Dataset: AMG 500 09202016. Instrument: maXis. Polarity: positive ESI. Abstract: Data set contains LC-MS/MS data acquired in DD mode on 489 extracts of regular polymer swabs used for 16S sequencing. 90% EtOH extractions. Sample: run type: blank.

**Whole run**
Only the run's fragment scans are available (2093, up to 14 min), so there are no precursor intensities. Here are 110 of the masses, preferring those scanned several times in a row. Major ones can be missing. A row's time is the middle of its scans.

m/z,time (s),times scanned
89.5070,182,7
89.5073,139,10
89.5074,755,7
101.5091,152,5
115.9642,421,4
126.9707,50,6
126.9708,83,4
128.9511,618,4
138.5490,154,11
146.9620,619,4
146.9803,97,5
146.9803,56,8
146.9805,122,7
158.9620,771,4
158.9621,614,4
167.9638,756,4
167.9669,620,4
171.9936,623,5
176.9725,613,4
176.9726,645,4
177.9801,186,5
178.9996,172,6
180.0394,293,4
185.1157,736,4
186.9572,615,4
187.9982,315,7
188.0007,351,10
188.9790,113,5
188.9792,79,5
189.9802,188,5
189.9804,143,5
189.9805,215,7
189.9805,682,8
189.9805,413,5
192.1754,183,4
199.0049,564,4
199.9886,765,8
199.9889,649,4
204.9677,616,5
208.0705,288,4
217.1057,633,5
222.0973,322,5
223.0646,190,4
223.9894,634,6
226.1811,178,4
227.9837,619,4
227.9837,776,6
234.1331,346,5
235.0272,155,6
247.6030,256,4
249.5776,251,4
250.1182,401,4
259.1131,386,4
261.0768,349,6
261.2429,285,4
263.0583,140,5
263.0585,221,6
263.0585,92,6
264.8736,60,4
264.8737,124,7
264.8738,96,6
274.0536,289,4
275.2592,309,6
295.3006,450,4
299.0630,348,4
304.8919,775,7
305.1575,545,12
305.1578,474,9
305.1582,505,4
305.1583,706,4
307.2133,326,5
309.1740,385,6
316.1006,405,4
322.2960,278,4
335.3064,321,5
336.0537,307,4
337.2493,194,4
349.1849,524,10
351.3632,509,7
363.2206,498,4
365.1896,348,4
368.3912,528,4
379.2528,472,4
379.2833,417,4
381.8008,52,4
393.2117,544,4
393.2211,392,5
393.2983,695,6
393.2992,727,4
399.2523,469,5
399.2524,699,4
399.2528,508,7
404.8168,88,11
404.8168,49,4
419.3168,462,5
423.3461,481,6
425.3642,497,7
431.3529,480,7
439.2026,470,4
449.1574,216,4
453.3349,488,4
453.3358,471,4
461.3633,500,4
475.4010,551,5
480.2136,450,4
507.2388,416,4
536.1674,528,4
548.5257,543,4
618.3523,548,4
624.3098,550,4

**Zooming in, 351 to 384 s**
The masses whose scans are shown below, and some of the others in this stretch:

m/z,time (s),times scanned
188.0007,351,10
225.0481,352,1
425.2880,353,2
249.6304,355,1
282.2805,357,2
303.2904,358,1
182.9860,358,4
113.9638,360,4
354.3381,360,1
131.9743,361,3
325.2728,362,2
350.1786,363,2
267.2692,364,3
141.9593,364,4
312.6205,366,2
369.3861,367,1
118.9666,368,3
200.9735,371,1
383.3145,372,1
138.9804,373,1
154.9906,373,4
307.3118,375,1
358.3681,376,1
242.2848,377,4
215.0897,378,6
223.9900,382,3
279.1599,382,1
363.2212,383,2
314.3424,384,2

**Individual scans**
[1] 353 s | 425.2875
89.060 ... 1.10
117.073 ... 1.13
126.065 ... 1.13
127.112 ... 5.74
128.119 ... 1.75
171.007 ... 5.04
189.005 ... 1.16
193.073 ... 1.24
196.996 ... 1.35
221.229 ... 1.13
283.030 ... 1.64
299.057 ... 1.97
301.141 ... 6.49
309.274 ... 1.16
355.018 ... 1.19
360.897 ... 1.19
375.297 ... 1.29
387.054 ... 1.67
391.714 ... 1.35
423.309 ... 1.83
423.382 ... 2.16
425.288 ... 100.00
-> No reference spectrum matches. Formula: undetermined.

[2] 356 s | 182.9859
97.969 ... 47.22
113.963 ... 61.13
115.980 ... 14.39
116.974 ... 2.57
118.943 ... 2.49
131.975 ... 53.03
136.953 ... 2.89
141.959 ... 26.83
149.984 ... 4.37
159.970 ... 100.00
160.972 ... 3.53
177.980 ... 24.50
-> Likely inorganic or metal-containing ion.

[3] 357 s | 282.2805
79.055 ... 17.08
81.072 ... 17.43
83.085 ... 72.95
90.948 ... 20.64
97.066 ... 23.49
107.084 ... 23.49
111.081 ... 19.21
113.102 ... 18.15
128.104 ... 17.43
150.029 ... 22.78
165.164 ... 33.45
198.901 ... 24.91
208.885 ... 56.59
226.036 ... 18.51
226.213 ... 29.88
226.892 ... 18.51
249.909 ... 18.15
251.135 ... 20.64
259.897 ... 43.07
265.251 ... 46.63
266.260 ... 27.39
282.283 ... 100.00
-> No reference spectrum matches. Formula: undetermined.

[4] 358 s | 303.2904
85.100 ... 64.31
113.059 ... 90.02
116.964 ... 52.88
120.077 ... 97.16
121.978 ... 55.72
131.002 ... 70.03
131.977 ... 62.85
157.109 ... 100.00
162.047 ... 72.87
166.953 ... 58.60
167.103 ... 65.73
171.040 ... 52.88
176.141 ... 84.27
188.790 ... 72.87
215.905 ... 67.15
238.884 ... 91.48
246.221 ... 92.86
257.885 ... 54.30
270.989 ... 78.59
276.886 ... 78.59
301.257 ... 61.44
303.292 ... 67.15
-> Best ion formula, uncertain: C18H39O3+. This scan alone may not settle the call. Some main peaks are unassigned, so the spectrum may be mixed.

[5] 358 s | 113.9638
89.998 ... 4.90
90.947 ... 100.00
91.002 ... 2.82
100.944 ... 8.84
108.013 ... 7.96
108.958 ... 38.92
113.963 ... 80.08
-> Likely inorganic or metal-containing ion.

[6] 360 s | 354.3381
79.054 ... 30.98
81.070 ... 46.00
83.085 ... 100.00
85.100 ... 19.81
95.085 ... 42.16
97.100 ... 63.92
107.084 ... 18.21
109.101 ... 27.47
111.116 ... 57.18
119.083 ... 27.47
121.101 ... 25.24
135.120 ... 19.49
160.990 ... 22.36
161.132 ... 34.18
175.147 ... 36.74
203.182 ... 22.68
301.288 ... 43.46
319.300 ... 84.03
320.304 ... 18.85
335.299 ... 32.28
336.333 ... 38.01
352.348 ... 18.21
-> Best ion formula, uncertain: C22H44NO2+.

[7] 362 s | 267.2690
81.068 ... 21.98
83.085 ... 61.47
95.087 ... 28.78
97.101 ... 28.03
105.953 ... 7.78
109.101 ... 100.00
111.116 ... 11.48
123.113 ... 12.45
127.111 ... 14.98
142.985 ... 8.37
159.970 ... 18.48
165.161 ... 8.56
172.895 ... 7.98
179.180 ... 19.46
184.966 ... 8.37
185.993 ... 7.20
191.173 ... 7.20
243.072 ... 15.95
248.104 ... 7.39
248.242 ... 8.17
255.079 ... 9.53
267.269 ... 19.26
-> Ion C18H35O+, likely [M+H]+ of C18H34O; structure open.
Peak formulas, by exact mass: m/z 267.269 C18H35O+ (precursor) | m/z 179.180 C13H23+ (C5H12O lost) | m/z 127.111 C8H15O+ (C10H20 lost) | m/z 111.116 C8H15+ (C10H20O lost) | m/z 109.101 C8H13+ (C10H22O lost) | m/z 97.101 C7H13+ (C11H22O lost) | m/z 83.085 C6H11+ (C12H24O lost)

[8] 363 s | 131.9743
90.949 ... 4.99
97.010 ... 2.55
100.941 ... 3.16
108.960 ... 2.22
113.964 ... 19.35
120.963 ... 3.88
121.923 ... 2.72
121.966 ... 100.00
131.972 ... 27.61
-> Probably not a sample metabolite as such: iron adduct ion, FeC2H6NO2+.

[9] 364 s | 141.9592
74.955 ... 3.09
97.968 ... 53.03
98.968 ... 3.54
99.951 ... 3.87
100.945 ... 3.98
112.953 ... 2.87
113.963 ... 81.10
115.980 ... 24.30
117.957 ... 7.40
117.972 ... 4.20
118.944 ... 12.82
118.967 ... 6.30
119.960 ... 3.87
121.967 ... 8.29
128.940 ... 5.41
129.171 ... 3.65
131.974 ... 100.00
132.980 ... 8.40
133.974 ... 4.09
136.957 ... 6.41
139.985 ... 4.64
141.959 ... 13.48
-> Likely inorganic or metal-containing ion.

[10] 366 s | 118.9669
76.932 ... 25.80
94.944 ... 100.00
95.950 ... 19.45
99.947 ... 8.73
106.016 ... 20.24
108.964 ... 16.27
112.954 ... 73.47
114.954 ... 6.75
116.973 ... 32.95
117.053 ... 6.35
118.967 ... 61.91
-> Likely inorganic or metal-containing ion.

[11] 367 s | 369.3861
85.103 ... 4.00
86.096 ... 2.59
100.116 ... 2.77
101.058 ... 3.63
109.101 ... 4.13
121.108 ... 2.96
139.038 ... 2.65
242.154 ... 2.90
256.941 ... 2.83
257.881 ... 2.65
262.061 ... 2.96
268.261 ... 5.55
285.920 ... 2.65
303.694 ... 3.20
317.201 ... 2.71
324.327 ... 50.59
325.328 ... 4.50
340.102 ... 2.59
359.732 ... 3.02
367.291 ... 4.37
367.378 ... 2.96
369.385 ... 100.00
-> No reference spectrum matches. Formula: undetermined. Neutral losses: C2H7N to 324.327.

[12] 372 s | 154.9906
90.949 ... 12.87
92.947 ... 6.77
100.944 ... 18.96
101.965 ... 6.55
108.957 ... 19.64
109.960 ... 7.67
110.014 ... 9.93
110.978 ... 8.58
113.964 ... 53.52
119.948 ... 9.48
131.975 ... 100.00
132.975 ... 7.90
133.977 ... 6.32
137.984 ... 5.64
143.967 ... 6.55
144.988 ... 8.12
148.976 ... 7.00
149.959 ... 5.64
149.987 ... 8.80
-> Likely inorganic or metal-containing ion.

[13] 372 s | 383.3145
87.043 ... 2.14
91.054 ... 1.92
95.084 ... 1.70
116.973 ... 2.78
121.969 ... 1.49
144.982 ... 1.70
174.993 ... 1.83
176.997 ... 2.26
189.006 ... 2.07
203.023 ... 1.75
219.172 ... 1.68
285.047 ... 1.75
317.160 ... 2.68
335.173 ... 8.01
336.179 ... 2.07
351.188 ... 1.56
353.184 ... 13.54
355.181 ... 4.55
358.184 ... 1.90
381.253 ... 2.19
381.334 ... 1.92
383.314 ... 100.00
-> The ion is C23H43O4+. This scan alone may not settle the call.

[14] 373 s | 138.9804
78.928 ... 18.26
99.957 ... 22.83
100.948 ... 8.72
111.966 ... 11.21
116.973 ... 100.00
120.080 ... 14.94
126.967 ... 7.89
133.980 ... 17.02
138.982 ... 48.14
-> Likely inorganic or metal-containing ion.

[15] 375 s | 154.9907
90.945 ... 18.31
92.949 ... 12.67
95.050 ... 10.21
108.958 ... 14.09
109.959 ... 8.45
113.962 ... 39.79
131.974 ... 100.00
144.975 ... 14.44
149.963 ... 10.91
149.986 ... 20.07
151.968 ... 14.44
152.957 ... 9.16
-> Likely inorganic or metal-containing ion.

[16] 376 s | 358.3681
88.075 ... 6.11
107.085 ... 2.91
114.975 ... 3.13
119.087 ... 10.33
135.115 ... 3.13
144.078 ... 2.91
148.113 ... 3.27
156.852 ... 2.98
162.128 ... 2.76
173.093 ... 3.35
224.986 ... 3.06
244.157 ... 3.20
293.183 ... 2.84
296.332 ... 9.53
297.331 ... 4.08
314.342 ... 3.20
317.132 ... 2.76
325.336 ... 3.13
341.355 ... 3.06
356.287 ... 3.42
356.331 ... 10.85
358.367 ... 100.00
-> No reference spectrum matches. Formula: undetermined.

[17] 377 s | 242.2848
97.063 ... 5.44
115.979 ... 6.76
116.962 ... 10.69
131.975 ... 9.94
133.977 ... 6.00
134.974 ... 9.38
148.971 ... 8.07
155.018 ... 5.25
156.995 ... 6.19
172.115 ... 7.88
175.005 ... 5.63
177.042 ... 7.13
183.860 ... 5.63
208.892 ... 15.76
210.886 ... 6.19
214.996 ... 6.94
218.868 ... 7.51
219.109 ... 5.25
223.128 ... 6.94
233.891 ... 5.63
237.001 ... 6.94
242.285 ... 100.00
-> Best ion formula, uncertain: C16H36N+.

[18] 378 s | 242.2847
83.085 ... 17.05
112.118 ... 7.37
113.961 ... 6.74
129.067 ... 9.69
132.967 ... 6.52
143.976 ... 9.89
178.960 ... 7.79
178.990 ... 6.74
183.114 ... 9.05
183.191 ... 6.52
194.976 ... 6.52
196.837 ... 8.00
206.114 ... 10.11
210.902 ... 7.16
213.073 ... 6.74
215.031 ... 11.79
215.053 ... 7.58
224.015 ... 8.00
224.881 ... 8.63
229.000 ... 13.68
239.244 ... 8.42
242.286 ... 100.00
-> Best ion formula, uncertain: C16H36N+.

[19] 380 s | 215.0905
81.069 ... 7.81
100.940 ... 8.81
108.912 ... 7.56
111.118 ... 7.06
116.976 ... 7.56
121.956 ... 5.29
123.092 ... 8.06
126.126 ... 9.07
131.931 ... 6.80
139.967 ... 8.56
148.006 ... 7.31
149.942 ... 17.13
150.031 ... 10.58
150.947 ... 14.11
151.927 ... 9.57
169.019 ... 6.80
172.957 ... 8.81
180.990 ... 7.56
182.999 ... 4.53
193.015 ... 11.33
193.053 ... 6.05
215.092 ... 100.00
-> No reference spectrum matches. Formula: undetermined.

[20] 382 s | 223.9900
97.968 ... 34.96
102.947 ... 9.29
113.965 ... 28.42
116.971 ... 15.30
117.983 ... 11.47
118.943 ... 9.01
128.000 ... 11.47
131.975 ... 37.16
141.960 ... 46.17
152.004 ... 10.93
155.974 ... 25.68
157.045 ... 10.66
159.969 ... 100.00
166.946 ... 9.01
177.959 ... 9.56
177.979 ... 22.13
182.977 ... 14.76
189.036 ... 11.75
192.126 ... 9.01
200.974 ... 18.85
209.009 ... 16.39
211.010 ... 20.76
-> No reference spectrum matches. Candidate ion formulas, none certain: C6H7KN3O2S+ 0.21.

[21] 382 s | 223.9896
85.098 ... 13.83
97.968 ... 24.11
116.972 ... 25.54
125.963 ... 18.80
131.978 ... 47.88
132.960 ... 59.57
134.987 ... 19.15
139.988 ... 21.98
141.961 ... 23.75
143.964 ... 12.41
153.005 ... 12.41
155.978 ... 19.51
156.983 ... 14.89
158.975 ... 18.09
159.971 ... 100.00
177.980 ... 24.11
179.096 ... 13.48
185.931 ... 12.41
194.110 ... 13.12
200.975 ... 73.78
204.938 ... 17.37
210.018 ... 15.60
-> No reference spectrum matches. Formula: undetermined.

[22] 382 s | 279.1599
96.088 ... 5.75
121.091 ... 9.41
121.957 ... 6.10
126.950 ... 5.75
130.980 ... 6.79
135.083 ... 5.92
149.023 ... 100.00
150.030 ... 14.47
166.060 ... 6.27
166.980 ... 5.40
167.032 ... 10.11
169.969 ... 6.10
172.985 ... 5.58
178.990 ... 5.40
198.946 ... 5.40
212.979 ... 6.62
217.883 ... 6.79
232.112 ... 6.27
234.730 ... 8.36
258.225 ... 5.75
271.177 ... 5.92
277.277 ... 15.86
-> Ion C16H23O4+, likely [M+H]+ of C16H22O4; structure open.
Peak formulas, by exact mass: m/z 150.030 C8H6O3+• | m/z 149.023 C8H5O3+ (C8H18O lost)

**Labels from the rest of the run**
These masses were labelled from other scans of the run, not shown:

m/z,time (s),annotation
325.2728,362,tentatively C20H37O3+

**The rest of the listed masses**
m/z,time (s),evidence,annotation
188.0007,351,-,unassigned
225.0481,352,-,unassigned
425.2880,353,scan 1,unassigned
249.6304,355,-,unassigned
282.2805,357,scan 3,unassigned
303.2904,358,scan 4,tentatively C18H39O3+ (the spectrum may be mixed)
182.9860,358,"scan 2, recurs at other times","probably an inorganic or metal-containing ion (perhaps background, or a peak's tail)"
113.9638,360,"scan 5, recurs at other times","probably an inorganic or metal-containing ion (perhaps background, or a peak's tail)"
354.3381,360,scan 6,tentatively C22H44NO2+
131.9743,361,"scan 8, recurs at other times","probably an iron adduct ion (perhaps background, or a peak's tail)"
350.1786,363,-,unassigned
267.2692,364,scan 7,probably C18H34O [M+H]+
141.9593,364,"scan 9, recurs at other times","probably an inorganic or metal-containing ion (perhaps background, or a peak's tail)"
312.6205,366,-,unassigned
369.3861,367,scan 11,unassigned
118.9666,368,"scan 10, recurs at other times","probably an inorganic or metal-containing ion (perhaps background, or a peak's tail)"
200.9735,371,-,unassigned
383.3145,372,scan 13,probably C23H43O4+
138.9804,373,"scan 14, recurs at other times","probably an inorganic or metal-containing ion (perhaps background, or a peak's tail)"
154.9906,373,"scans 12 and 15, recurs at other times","probably an inorganic or metal-containing ion (perhaps background, or a peak's tail)"
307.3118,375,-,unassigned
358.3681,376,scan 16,unassigned
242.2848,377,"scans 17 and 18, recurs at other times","tentatively C16H36N+ (perhaps background, or a peak's tail)"
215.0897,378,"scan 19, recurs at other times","unassigned (perhaps background, or a peak's tail)"
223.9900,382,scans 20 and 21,unassigned
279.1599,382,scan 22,probably C16H22O4 [M+H]+
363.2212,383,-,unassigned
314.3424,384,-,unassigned